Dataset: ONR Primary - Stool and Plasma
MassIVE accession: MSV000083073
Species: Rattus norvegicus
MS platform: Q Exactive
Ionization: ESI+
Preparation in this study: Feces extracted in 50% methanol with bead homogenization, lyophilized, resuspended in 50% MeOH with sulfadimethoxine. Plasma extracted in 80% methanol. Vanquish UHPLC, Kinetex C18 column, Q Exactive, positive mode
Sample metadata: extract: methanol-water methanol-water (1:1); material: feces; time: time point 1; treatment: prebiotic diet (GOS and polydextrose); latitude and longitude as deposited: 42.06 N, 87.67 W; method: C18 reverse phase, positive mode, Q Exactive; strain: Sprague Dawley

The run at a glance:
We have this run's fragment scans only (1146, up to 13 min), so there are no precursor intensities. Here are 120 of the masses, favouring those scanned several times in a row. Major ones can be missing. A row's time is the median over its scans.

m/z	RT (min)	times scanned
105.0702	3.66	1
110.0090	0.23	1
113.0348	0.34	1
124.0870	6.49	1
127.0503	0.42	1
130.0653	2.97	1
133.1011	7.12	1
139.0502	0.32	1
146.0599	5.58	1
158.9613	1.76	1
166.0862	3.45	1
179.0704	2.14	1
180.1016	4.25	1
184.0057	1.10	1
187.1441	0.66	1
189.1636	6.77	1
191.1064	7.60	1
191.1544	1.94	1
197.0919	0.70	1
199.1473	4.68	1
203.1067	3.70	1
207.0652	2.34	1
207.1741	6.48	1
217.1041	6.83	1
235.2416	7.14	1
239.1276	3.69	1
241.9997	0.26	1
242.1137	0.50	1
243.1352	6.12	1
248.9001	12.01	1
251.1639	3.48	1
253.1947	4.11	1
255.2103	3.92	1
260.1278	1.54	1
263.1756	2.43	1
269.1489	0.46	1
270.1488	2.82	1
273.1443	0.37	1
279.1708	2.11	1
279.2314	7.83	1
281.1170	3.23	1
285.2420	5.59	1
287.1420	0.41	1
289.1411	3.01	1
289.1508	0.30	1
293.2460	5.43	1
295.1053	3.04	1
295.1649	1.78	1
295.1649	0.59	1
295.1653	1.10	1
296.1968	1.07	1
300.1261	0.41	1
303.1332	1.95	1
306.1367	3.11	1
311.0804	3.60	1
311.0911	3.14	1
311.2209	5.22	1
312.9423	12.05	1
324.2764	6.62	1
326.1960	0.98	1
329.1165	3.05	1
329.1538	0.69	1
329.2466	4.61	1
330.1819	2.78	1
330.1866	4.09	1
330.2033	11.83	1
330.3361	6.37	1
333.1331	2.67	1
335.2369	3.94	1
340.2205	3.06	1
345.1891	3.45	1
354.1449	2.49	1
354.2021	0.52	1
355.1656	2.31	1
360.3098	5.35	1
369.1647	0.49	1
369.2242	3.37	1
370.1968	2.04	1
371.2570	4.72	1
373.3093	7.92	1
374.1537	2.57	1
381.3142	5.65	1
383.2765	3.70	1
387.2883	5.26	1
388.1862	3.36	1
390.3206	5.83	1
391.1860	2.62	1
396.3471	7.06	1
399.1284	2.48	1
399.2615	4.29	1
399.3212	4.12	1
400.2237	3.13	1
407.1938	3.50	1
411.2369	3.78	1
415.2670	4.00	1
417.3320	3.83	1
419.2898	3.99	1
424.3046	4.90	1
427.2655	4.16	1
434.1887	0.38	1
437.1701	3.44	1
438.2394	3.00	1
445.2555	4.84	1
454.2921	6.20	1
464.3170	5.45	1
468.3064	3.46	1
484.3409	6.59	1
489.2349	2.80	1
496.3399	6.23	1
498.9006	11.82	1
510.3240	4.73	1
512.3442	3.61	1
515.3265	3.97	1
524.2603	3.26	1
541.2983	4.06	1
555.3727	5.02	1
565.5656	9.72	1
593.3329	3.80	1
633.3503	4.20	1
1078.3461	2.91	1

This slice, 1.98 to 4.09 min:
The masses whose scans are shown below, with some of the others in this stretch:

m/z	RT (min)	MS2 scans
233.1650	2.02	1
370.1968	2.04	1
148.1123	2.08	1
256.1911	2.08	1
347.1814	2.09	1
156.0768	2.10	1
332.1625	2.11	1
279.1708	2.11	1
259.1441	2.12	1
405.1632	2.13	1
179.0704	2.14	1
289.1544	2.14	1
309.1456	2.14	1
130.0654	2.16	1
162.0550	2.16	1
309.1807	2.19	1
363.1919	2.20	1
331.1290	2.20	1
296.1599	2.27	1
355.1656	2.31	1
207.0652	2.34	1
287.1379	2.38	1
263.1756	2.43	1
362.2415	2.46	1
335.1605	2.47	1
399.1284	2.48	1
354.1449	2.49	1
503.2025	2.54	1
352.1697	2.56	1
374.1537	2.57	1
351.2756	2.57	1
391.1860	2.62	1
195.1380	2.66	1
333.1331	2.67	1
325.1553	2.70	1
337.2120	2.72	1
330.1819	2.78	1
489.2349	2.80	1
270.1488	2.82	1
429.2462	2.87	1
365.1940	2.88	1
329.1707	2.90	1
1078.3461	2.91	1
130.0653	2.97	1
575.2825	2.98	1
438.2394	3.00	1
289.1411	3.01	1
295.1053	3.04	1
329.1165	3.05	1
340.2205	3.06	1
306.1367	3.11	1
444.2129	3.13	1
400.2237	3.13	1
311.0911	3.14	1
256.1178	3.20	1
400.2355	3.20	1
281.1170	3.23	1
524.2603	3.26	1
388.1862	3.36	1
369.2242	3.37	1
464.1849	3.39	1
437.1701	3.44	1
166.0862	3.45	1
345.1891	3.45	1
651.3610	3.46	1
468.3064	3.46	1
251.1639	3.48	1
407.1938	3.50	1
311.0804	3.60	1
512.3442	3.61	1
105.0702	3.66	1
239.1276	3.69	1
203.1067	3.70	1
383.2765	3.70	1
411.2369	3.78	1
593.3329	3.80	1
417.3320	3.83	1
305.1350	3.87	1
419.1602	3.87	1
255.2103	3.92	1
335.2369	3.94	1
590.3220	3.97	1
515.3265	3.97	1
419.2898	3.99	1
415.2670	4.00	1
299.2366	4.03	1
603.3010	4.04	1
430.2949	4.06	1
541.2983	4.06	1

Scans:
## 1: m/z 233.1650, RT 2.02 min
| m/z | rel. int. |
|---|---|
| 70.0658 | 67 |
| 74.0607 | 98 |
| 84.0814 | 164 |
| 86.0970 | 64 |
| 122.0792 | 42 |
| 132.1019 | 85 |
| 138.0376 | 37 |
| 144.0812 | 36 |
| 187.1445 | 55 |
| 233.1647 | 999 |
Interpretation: Ion C14H21N2O+, likely [M+H]+ of C14H20N2O; structure open. A better scan would help confirm this. Estimated probability 0.73.
Structure candidates for C14H20N2O [M+H]+, most likely first: Cc1cccc(C)c1NC(=O)C1CCCCN1 (8%) | Pyrrocaine, Cc1cccc(C)c1NC(=O)CN1CCCC1 (3%) | other (89%)
Peak formulas, by exact mass: 233.1647 C14H21N2O+ (precursor) | 144.0812 C10H10N+ (C4H11NO lost) | 86.0970 C5H12N+ | 84.0814 C5H10N+ | 74.0607 C3H8NO+ | 70.0658 C4H8N+

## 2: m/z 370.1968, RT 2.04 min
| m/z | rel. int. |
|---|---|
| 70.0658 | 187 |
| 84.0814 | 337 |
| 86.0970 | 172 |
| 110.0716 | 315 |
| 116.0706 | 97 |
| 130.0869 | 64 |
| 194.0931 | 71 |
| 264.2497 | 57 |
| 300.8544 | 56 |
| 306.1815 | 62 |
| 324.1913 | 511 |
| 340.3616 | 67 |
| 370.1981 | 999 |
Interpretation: Ion C17H28N3O6+, likely [M+H]+ of C17H27N3O6; structure open. Estimated probability 0.81.
Structure candidates for C17H27N3O6 [M+H]+, most likely first: O=C(O)CCCCCCCCC(O)C(=O)NC(Cc1cnc[nH]1)C(=O)O (in silico) (9%) | O=C(O)CCCCCCCC(O)CC(=O)NC(Cc1cnc[nH]1)C(=O)O (in silico) (5%) | other (86%)
Peak formulas, by exact mass: 370.1981 C17H28N3O6+ (precursor) | 324.1913 C16H26N3O4+ (CH2O2 lost) | 306.1815 C16H24N3O3+ (CH2O2 + H2O lost) | 194.0931 C9H12N3O2+ | 130.0869 C6H12NO2+ | 116.0706 C5H10NO2+ | 110.0716 C5H8N3+ | 86.0970 C5H12N+ | 84.0814 C5H10N+ | 70.0658 C4H8N+

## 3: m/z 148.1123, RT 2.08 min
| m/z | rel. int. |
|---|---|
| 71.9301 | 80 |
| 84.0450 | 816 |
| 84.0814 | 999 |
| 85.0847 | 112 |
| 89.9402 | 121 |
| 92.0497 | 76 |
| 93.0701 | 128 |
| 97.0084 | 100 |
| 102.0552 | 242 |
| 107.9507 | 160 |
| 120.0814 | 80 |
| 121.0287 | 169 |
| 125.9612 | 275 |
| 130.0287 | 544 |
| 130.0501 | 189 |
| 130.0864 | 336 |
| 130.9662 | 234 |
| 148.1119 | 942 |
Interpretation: Best ion formula, uncertain: C10H14N+. May be an in-source fragment. Some main peaks are unassigned, so the spectrum may be mixed.

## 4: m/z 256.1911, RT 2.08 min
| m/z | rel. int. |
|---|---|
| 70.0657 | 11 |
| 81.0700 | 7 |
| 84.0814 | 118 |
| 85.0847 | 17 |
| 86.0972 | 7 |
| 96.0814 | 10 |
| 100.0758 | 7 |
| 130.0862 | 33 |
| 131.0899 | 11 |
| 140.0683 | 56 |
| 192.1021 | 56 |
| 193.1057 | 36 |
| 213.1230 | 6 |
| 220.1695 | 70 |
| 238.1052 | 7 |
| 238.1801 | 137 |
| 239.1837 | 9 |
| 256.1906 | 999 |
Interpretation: Ion formula C14H26NO3+; adduct and structure open. A better scan would help confirm this. Estimated probability 0.90.
Peak formulas, by exact mass: 256.1906 C14H26NO3+ (precursor) | 238.1801 C14H24NO2+ (H2O lost) | 220.1695 C14H22NO+ (2 H2O lost) | 130.0862 C6H12NO2+ | 100.0758 C5H10NO+ | 96.0814 C6H10N+ | 86.0972 C5H12N+ | 84.0814 C5H10N+ | 81.0700 C6H9+ | 70.0657 C4H8N+

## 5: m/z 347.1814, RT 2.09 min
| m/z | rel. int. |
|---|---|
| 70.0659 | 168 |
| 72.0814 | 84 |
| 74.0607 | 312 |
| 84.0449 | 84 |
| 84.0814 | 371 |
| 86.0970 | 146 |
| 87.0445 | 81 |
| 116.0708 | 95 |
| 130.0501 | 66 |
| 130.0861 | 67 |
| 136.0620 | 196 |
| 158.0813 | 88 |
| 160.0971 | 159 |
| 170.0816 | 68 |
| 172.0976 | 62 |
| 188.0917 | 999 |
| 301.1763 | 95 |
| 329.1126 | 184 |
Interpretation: Formula candidates: C15H27N2O7+, score 0.64. The first would be C15H26N2O7 as [M+H]+. Assuming C15H27N2O7+: fragment formulas: 301.1763 C14H25N2O5+, 188.0917 C8H14NO4+, 172.0976 C8H14NO3+, 170.0816 C8H12NO3+, 160.0971 C7H14NO3+, 158.0813 C7H12NO3+, 130.0861 C6H12NO2+, 130.0501 C5H8NO3+, 116.0708 C5H10NO2+, 87.0445 C4H7O2+, 86.0970 C5H12N+, 84.0814 C5H10N+, 84.0449 C4H6NO+, 74.0607 C3H8NO+, 72.0814 C4H10N+, 70.0659 C4H8N+. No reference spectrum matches.

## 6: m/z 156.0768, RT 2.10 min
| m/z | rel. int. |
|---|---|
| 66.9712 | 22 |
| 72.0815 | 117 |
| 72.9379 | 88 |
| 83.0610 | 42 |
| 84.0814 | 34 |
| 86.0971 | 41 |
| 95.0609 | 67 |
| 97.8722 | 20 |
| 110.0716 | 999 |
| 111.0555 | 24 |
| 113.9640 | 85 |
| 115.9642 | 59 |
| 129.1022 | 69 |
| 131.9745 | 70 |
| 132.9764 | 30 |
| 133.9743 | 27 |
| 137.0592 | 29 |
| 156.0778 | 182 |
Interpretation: Likely histidine, NC(Cc1c[nH]cn1)C(=O)O or a close isomer (C6H9N3O2, [M+H]+). Estimated probability 0.79.
Structure candidates for C6H9N3O2 [M+H]+, most likely first: histidine, NC(Cc1c[nH]cn1)C(=O)O (44%) | other (56%)
Peak formulas, by exact mass: 156.0778 C6H10N3O2+ (precursor) | 110.0716 C5H8N3+ (CH2O2 lost) | 95.0609 C5H7N2+ (CH3NO2 lost) | 83.0610 C4H7N2+ (C2H3NO2 lost) | 72.0815 C4H10N+ (C2N2O2 lost)

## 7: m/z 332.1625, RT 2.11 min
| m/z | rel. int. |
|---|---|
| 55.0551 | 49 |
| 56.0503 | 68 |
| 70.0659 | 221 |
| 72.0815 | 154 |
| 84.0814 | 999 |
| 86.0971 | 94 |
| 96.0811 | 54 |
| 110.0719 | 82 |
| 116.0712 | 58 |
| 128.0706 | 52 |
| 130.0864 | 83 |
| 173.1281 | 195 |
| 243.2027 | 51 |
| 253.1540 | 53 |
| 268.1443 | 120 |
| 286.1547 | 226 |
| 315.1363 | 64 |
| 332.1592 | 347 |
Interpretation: Fragments with one fitting formula: 130.0864 C6H12NO2+, 128.0706 C6H10NO2+, 116.0712 C5H10NO2+, 96.0811 C6H10N+, 86.0971 C5H12N+, 84.0814 C5H10N+, 72.0815 C4H10N+. Commonly read as 84.0814 (lysine or pipecolate immonium), though other structures fit. Formula candidates: C14H26N3O4S+, score 0.32. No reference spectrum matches.

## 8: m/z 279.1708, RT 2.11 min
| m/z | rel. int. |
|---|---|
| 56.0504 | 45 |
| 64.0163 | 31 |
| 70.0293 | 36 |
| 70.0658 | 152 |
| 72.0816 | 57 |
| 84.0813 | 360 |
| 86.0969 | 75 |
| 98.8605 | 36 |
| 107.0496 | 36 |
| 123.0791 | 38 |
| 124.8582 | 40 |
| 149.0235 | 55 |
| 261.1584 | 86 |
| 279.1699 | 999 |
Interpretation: Best ion formula, uncertain: C15H23N2O3+. Estimated probability 0.53.
Peak formulas, by exact mass: 279.1699 C15H23N2O3+ (precursor) | 149.0235 C8H5O3+ | 107.0496 C7H7O+ | 86.0969 C5H12N+ | 84.0813 C5H10N+ | 72.0816 C4H10N+ | 70.0658 C4H8N+ | 70.0293 C3H4NO+ | 56.0504 C3H6N+

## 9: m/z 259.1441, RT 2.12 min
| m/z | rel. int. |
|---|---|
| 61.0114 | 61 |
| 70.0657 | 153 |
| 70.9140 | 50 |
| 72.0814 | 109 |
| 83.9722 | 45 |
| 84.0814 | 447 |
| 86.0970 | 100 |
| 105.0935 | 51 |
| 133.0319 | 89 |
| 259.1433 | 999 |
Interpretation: Formula candidates: C15H19N2O2+, score 0.65. The first would be C15H18N2O2 as [M+H]+. Assuming C15H19N2O2+: assigned ions: 86.0970 C5H12N+, 84.0814 C5H10N+, 72.0814 C4H10N+, 70.0657 C4H8N+. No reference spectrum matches.

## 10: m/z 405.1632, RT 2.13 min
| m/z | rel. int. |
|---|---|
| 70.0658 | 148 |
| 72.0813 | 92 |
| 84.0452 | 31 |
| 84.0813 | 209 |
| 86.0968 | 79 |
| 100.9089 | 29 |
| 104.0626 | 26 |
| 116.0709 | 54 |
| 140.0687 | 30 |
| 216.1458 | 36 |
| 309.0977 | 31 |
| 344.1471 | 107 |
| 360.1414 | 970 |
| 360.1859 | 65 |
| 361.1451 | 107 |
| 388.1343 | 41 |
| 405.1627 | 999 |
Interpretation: Fragments with one fitting formula: 116.0709 C5H10NO2+, 86.0968 C5H12N+, 84.0813 C5H10N+, 72.0813 C4H10N+, 70.0658 C4H8N+. Commonly read as 84.0813 (lysine or pipecolate immonium), 70.0658 (proline immonium), though other structures fit. No confident formula. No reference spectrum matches.

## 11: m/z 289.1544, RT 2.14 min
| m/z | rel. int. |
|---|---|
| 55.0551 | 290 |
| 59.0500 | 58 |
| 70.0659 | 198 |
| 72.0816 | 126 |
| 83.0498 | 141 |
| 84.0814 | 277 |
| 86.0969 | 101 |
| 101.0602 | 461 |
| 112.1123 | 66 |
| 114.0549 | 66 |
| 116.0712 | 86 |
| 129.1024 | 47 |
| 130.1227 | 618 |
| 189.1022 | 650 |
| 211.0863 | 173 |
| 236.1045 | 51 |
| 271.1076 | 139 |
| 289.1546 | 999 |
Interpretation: Best ion formula, uncertain: C16H21N2O3+. A better scan would help confirm this. Estimated probability 0.78.
Peak formulas, by exact mass: 289.1546 C16H21N2O3+ (precursor) | 211.0863 C13H11N2O+ | 189.1022 C11H13N2O+ | 130.1227 C7H16NO+ | 129.1024 C6H13N2O+ | 116.0712 C5H10NO2+ | 114.0549 C5H8NO2+ | 112.1123 C7H14N+ | 101.0602 C5H9O2+ | 86.0969 C5H12N+ | 84.0814 C5H10N+ | 83.0498 C5H7O+ | 72.0816 C4H10N+ | 70.0659 C4H8N+ | 59.0500 C3H7O+ | 55.0551 C4H7+

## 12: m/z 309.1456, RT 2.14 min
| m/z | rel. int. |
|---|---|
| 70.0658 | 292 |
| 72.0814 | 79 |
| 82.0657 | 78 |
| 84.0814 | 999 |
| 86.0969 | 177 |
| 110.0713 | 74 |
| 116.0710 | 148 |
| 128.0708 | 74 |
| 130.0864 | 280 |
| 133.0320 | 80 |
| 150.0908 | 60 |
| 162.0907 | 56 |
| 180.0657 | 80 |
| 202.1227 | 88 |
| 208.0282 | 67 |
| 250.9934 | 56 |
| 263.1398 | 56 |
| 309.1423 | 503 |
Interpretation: Fragments with one fitting formula: 130.0864 C6H12NO2+, 128.0708 C6H10NO2+, 116.0710 C5H10NO2+, 110.0713 C5H8N3+, 86.0969 C5H12N+, 84.0814 C5H10N+, 82.0657 C5H8N+, 72.0814 C4H10N+, 70.0658 C4H8N+. Commonly read as 86.0969 (leucine or isoleucine immonium), 84.0814 (lysine or pipecolate immonium), 70.0658 (proline immonium), though other structures fit. Formula candidates: C16H17N6O+, score 0.20. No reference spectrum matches.

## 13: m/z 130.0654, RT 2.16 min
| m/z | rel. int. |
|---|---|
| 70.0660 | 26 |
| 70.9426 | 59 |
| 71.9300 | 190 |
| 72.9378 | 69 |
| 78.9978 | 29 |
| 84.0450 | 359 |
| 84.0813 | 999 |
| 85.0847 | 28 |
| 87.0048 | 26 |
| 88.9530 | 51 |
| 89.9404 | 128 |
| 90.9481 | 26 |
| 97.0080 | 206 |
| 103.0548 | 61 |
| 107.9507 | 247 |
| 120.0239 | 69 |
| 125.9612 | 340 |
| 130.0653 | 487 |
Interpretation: Best ion formula, uncertain: C9H8N+. A better scan would help confirm this. Some main peaks are unassigned, so the spectrum may be mixed.

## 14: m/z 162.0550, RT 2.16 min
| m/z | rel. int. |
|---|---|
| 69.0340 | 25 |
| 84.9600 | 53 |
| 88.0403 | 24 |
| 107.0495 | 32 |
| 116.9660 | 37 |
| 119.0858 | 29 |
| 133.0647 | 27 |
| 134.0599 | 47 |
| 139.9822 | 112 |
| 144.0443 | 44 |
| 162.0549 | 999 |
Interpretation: Best ion formula, uncertain: C9H8NO2+.

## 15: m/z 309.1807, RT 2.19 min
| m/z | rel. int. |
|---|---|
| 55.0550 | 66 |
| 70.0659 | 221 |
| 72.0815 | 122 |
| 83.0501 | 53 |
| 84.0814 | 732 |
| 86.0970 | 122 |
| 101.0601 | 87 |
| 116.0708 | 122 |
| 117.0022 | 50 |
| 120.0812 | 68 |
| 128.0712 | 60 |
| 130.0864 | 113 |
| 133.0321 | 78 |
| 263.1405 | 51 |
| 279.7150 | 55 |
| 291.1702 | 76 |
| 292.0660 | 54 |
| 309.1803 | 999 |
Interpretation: Best ion formula, uncertain: C16H25N2O4+. Estimated probability 0.67.
Peak formulas, by exact mass: 309.1803 C16H25N2O4+ (precursor) | 291.1702 C16H23N2O3+ (H2O lost) | 130.0864 C6H12NO2+ | 128.0712 C6H10NO2+ | 120.0812 C8H10N+ | 116.0708 C5H10NO2+ | 101.0601 C5H9O2+ | 86.0970 C5H12N+ | 84.0814 C5H10N+ | 83.0501 C5H7O+ | 72.0815 C4H10N+ | 70.0659 C4H8N+ | 55.0550 C4H7+

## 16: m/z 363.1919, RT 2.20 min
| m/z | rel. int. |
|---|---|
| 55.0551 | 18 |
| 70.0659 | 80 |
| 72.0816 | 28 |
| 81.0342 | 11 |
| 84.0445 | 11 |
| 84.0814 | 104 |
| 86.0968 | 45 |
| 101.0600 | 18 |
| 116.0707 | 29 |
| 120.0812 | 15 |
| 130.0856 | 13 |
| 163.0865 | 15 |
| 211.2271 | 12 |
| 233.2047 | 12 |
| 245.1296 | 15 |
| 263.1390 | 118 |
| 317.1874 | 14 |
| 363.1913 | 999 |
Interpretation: Mass differences fit CH2O2 to 317.1874. Fragments with one fitting formula: 120.0812 C8H10N+, 116.0707 C5H10NO2+, 101.0600 C5H9O2+, 86.0968 C5H12N+, 84.0814 C5H10N+, 84.0445 C4H6NO+, 81.0342 C5H5O+. Commonly read as 86.0968 (leucine or isoleucine immonium), 84.0814 (lysine or pipecolate immonium), though other structures fit. No confident formula. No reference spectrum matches.

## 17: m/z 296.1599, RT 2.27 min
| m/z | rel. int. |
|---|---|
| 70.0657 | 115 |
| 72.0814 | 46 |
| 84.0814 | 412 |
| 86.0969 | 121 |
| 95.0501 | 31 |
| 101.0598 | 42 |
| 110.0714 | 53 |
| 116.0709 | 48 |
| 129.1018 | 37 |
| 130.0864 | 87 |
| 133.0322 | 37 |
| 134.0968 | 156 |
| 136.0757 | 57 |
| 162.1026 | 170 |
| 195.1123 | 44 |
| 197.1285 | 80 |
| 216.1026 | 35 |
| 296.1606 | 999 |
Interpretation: Ion formula C14H22N3O4+; adduct and structure open. Estimated probability 0.93.
Structure candidates for C14H18N2O4 [M+NH4]+, most likely first: tyrosyl-proline, NC(Cc1ccc(O)cc1)C(=O)N1CCCC1C(=O)O (15%) | prolyltyrosine, O=C(O)C(Cc1ccc(O)cc1)NC(=O)C1CCCN1 (5%) | other (80%)
Peak formulas, by exact mass: 296.1606 C14H22N3O4+ (precursor) | 216.1026 C13H14NO2+ | 197.1285 C10H17N2O2+ (C4H5NO2 lost) | 195.1123 C10H15N2O2+ | 162.1026 C9H12N3+ | 136.0757 C8H10NO+ | 134.0968 C9H12N+ | 130.0864 C6H12NO2+ | 129.1018 C6H13N2O+ | 116.0709 C5H10NO2+ | 110.0714 C5H8N3+ | 101.0598 C5H9O2+ | 95.0501 C6H7O+ | 86.0969 C5H12N+ | 84.0814 C5H10N+ | 72.0814 C4H10N+ | 70.0657 C4H8N+

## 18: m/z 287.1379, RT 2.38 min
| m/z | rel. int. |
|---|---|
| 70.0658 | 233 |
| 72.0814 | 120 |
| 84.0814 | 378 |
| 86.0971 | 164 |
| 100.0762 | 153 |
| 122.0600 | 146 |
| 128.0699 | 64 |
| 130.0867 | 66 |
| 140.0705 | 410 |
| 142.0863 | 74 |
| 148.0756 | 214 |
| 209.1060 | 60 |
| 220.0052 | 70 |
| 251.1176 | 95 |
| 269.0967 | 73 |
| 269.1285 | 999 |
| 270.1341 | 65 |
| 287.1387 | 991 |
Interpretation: Best ion formula, uncertain: C16H19N2O3+. May be an in-source fragment. Estimated probability 0.58.
Peak formulas, by exact mass: 287.1387 C16H19N2O3+ (precursor) | 269.1285 C16H17N2O2+ (H2O lost) | 251.1176 C16H15N2O+ (2 H2O lost) | 148.0756 C9H10NO+ | 142.0863 C7H12NO2+ | 140.0705 C7H10NO2+ | 130.0867 C6H12NO2+ | 128.0699 C6H10NO2+ | 122.0600 C7H8NO+ | 100.0762 C5H10NO+ | 86.0971 C5H12N+ | 84.0814 C5H10N+ | 72.0814 C4H10N+ | 70.0658 C4H8N+

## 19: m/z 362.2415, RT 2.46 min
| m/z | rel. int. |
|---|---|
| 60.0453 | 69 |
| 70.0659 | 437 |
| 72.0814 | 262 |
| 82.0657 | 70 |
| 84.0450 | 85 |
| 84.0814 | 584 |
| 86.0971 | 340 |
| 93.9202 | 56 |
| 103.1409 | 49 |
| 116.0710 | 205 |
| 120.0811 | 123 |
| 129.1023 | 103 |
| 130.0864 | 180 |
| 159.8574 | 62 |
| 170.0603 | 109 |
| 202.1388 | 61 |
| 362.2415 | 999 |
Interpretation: Best ion formula, uncertain: C18H33N3NaO3+. Another ion of the same compound would help confirm this. Estimated probability 0.75.
Peak formulas, by exact mass: 362.2415 C18H33N3NaO3+ (precursor) | 170.0603 C11H8NO+ | 130.0864 C6H12NO2+ | 129.1023 C6H13N2O+ | 120.0811 C8H10N+ | 116.0710 C5H10NO2+ | 86.0971 C5H12N+ | 84.0814 C5H10N+ | 84.0450 C4H6NO+ | 82.0657 C5H8N+ | 72.0814 C4H10N+ | 70.0659 C4H8N+ | 60.0453 C2H6NO+

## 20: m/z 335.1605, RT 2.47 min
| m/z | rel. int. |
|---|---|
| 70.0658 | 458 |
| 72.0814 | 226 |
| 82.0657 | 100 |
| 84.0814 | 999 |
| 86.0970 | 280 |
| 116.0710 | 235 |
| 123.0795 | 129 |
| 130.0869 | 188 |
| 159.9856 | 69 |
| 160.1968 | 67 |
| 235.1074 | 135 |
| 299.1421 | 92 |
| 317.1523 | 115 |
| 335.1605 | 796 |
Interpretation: Best ion formula, uncertain: C17H23N2O5+. Estimated probability 0.80.
Peak formulas, by exact mass: 335.1605 C17H23N2O5+ (precursor) | 235.1074 C12H15N2O3+ | 130.0869 C6H12NO2+ | 116.0710 C5H10NO2+ | 86.0970 C5H12N+ | 84.0814 C5H10N+ | 82.0657 C5H8N+ | 72.0814 C4H10N+ | 70.0658 C4H8N+

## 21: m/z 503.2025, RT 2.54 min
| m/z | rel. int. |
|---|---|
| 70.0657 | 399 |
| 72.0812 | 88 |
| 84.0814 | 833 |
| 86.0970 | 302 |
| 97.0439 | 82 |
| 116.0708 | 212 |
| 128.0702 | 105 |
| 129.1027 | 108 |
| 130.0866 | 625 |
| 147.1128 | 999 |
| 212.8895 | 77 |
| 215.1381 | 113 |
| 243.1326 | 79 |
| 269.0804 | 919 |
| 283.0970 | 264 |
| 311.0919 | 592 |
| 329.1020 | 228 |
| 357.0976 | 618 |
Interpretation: Fragments with one fitting formula: 147.1128 C6H15N2O2+, 130.0866 C6H12NO2+, 129.1027 C6H13N2O+, 116.0708 C5H10NO2+, 86.0970 C5H12N+, 84.0814 C5H10N+, 72.0812 C4H10N+, 70.0657 C4H8N+. Commonly read as 86.0970 (leucine or isoleucine immonium), 84.0814 (lysine or pipecolate immonium), 70.0657 (proline immonium), though other structures fit. Formula candidates: C25H31N2O9+, score 0.14. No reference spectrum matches.

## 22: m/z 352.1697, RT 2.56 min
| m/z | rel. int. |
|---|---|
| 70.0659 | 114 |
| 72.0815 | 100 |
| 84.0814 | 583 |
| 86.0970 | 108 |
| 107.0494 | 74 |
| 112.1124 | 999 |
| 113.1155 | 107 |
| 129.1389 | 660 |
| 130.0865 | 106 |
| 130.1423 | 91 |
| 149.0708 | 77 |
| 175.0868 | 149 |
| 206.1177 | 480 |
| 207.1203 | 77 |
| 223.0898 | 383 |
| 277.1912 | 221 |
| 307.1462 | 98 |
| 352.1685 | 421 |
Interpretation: Fragments with one fitting formula: 130.0865 C6H12NO2+, 129.1389 C7H17N2+, 112.1124 C7H14N+, 107.0494 C7H7O+, 86.0970 C5H12N+, 84.0814 C5H10N+, 72.0815 C4H10N+. Commonly read as 84.0814 (lysine or pipecolate immonium), though other structures fit. No confident formula. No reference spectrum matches.

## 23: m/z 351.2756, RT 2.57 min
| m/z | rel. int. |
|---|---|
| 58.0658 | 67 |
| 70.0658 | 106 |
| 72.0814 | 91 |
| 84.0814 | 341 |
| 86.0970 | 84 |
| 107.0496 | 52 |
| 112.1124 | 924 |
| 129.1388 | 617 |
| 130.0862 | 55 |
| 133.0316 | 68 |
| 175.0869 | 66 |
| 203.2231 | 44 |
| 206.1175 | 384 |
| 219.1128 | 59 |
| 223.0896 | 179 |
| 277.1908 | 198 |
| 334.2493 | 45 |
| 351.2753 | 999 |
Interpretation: Ion C19H35N4O2+, likely [M+H]+ of C19H34N4O2; structure open. Estimated probability 0.76.
Structure candidates for C19H34N4O2 [M+H]+, most likely first: NCCCNCCCCNCCCNC(=O)CCc1ccc(O)cc1 (45%) | NCCCNCCCCNCCCNC(=O)CCc1ccccc1O (6%) | NCCCNCCCCNCCCNC(=O)CCc1cccc(O)c1 (5%) | other (44%)
Peak formulas, by exact mass: 351.2753 C19H35N4O2+ (precursor) | 334.2493 C19H32N3O2+ (NH3 lost) | 277.1908 C16H25N2O2+ (C3H10N2 lost) | 206.1175 C12H16NO2+ | 203.2231 C10H27N4+ | 175.0869 C10H11N2O+ | 130.0862 C6H12NO2+ | 129.1388 C7H17N2+ | 112.1124 C7H14N+ | 107.0496 C7H7O+ | 86.0970 C5H12N+ | 84.0814 C5H10N+ | 72.0814 C4H10N+ | 70.0658 C4H8N+ | 58.0658 C3H8N+

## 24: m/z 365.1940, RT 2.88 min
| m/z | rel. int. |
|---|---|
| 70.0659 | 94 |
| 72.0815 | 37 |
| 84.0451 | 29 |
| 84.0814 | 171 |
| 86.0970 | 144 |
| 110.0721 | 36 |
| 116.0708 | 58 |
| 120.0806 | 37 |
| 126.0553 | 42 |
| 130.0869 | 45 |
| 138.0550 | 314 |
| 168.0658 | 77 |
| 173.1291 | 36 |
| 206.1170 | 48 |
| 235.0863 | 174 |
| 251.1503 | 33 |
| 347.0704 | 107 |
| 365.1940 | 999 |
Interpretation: Fragments with one fitting formula: 173.1291 C8H17N2O2+, 138.0550 C7H8NO2+, 130.0869 C6H12NO2+, 126.0553 C6H8NO2+, 120.0806 C8H10N+, 116.0708 C5H10NO2+, 86.0970 C5H12N+, 84.0814 C5H10N+. Commonly read as 86.0970 (leucine or isoleucine immonium), 84.0814 (lysine or pipecolate immonium), though other structures fit. No confident formula. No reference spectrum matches.

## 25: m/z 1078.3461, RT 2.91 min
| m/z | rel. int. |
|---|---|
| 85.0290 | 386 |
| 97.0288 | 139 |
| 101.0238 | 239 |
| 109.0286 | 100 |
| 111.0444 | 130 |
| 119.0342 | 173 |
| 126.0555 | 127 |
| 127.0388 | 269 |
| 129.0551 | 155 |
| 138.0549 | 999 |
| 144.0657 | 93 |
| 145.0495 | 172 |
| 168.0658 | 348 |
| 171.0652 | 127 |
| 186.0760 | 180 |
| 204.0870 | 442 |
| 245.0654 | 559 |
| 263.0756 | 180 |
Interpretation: Fragments with one fitting formula: 168.0658 C8H10NO3+, 144.0657 C6H10NO3+, 138.0549 C7H8NO2+, 129.0551 C6H9O3+, 127.0388 C6H7O3+, 126.0555 C6H8NO2+, 119.0342 C4H7O4+, 111.0444 C6H7O2+, 109.0286 C6H5O2+, 101.0238 C4H5O3+, 97.0288 C5H5O2+, 85.0290 C4H5O2+. No confident formula. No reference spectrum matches.

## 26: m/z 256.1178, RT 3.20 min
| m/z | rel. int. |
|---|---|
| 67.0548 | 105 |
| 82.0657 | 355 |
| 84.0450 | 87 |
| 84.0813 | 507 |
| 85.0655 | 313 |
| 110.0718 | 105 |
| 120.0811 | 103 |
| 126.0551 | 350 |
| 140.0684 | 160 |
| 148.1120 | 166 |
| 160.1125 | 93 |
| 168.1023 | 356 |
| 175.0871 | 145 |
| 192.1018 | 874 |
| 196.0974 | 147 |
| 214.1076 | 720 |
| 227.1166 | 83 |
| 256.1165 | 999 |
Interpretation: Mass differences fit C2H2O to 214.1076, C2H4O2 to 196.0974, CH2O2 + H2O to 192.1018. Formula candidates: C12H18NO5+, score 0.77. Assuming C12H18NO5+: peaks explained: 214.1076 C10H16NO4+, 196.0974 C10H14NO3+, 192.1018 C11H14NO2+, 168.1023 C9H14NO2+, 160.1125 C11H14N+, 148.1120 C10H14N+, 126.0551 C6H8NO2+, 120.0811 C8H10N+, 85.0655 C5H9O+, 84.0813 C5H10N+, 84.0450 C4H6NO+, 82.0657 C5H8N+, 67.0548 C5H7+. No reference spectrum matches.

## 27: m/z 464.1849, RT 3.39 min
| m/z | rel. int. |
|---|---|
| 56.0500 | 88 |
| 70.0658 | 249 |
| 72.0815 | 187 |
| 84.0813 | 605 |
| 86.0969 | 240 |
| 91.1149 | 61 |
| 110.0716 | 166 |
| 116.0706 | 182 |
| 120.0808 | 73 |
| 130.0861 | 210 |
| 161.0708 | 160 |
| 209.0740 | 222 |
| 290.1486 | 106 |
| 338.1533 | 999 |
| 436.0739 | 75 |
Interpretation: Fragments with one fitting formula: 130.0861 C6H12NO2+, 120.0808 C8H10N+, 116.0706 C5H10NO2+, 110.0716 C5H8N3+, 86.0969 C5H12N+, 84.0813 C5H10N+, 72.0815 C4H10N+, 70.0658 C4H8N+, 56.0500 C3H6N+. Commonly read as 110.0716 (histidine immonium), 86.0969 (leucine or isoleucine immonium), 84.0813 (lysine or pipecolate immonium), though other structures fit. Formula candidates: C22H30N3O6S+, score 0.36. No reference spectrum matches.

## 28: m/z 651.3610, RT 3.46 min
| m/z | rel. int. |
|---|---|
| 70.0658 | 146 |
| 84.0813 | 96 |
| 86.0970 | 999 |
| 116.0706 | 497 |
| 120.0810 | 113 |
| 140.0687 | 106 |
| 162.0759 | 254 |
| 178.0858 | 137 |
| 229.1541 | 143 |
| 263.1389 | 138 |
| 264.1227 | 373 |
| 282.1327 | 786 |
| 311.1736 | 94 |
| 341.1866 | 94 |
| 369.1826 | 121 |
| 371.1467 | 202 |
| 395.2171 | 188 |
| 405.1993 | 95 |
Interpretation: Ion C32H51N4O10+, likely [M+H]+ of C32H50N4O10; structure open. A better scan would help confirm this. Estimated probability 0.73.
Peak formulas, by exact mass: 405.1993 C16H29N4O8+ | 395.2171 C20H31N2O6+ | 371.1467 C16H23N2O8+ | 369.1826 C21H25N2O4+ | 341.1866 C20H25N2O3+ | 282.1327 C12H18N4O4+• | 264.1227 C14H18NO4+ | 263.1389 C14H19N2O3+ | 229.1541 C11H21N2O3+ | 178.0858 C10H12NO2+ | 162.0759 C6H12NO4+ | 140.0687 C5H8N4O+• | 120.0810 C8H10N+ | 116.0706 C5H10NO2+ | 86.0970 C5H12N+ | 84.0813 C5H10N+ | 70.0658 C4H8N+

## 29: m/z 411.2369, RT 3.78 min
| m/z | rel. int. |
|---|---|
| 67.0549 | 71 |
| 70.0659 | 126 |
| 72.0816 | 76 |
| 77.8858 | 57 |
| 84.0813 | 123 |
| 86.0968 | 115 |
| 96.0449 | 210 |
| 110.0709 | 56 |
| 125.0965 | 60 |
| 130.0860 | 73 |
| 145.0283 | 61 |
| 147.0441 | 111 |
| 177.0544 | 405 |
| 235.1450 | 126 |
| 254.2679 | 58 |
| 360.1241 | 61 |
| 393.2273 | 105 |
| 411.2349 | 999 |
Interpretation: Mass differences fit H2O to 393.2273. Fragments with one fitting formula: 125.0965 C8H13O+, 110.0709 C5H8N3+, 96.0449 C5H6NO+, 86.0968 C5H12N+, 84.0813 C5H10N+, 67.0549 C5H7+. Commonly read as 86.0968 (leucine or isoleucine immonium), 84.0813 (lysine or pipecolate immonium), though other structures fit. No confident formula. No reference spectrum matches.

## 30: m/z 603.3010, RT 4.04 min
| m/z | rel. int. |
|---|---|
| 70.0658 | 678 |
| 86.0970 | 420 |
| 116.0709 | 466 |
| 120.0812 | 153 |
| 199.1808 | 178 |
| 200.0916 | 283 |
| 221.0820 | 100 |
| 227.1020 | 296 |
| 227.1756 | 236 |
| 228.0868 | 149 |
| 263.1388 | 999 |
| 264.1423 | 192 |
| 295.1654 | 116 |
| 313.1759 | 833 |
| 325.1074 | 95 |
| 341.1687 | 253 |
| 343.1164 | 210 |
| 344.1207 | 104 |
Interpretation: Ion C30H43N4O9+, likely [M+H]+ of C30H42N4O9; structure open. Estimated probability 0.89.
Peak formulas, by exact mass: 343.1164 C17H17N3O5+• | 325.1074 C19H17O5+ | 313.1759 C15H25N2O5+ | 295.1654 C15H23N2O4+ | 263.1388 C14H19N2O3+ | 228.0868 C10H14NO5+ | 227.1756 C12H23N2O2+ | 200.0916 C9H14NO4+ | 199.1808 C11H23N2O+ | 120.0812 C8H10N+ | 116.0709 C5H10NO2+ | 86.0970 C5H12N+ | 70.0658 C4H8N+

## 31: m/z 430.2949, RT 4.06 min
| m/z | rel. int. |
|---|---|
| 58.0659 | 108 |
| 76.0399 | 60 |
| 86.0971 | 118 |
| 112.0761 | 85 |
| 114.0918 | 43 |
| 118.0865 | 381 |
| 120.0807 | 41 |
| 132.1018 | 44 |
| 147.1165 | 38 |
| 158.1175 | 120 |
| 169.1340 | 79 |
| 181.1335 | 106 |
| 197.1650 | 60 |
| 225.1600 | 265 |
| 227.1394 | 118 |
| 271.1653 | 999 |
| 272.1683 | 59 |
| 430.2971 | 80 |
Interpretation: Best ion formula, uncertain: C26H40NO4+. Some main peaks are unassigned, so the spectrum may be mixed.

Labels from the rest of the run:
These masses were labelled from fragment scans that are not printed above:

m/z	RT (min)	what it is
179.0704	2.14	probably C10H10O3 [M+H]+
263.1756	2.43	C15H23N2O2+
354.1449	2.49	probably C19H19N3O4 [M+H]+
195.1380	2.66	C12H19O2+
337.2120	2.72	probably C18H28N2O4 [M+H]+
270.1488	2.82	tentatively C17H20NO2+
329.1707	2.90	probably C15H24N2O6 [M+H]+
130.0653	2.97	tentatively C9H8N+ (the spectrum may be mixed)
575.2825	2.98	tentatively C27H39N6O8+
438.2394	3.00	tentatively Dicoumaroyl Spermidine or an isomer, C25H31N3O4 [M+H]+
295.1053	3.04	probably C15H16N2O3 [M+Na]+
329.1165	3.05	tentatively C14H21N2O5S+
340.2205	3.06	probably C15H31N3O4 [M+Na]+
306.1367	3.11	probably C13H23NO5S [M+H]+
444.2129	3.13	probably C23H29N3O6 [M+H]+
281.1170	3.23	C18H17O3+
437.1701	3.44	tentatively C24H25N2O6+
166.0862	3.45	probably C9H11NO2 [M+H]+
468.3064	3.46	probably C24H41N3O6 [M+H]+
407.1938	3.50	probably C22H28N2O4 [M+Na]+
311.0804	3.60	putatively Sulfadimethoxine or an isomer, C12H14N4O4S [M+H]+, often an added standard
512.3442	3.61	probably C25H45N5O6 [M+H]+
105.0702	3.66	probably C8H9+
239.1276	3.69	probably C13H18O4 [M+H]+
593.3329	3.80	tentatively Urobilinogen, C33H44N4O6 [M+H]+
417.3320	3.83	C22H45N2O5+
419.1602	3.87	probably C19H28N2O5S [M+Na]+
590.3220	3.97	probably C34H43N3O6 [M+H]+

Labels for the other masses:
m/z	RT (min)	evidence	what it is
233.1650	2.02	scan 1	probably C14H20N2O [M+H]+
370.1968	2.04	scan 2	probably C17H27N3O6 [M+H]+
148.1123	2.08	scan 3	tentatively C10H14N+ (the spectrum may be mixed)
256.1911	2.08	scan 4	probably C14H26NO3+
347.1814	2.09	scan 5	not assigned
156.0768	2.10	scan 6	likely histidine or an isomer, C6H9N3O2 [M+H]+
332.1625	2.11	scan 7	not assigned
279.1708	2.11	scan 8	tentatively C15H23N2O3+
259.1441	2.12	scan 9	not assigned
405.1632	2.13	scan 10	not assigned
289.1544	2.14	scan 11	tentatively C16H21N2O3+
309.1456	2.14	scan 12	not assigned
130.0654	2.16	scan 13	tentatively C9H8N+ (the spectrum may be mixed)
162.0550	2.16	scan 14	tentatively C9H8NO2+
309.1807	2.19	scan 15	tentatively C16H25N2O4+
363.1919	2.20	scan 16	not assigned
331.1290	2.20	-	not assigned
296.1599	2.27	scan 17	C14H22N3O4+
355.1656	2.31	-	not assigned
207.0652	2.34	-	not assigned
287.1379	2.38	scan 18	tentatively C16H19N2O3+
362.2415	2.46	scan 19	tentatively C18H33N3NaO3+
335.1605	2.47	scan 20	tentatively C17H23N2O5+
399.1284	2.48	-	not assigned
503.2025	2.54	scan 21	not assigned
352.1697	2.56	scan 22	not assigned
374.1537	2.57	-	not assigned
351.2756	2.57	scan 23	probably C19H34N4O2 [M+H]+
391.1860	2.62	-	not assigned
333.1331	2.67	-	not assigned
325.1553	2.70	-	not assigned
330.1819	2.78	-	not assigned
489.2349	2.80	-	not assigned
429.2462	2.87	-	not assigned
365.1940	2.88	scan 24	not assigned
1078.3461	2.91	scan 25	not assigned
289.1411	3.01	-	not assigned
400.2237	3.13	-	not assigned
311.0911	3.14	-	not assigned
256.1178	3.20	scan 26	not assigned
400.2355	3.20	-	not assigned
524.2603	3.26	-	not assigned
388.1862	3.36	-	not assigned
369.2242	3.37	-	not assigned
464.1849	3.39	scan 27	not assigned
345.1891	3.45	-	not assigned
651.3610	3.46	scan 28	probably C32H50N4O10 [M+H]+
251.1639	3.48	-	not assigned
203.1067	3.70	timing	probably [M+H-2H2O]+ of the molecule that gives 239.1276 (C13H18O4)
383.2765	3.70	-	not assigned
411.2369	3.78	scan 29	not assigned
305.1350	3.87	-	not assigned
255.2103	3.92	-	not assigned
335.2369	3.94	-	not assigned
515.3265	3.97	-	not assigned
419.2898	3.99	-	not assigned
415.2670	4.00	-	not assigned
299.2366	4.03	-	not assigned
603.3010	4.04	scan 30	probably C30H42N4O9 [M+H]+
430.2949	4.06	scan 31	tentatively C26H40NO4+ (the spectrum may be mixed)
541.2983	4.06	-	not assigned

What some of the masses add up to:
- At 3.69 min, 2 masses probably come from one molecule, C13H18O4: 239.1276 [M+H]+ and 203.1067 [M+H-2H2O]+.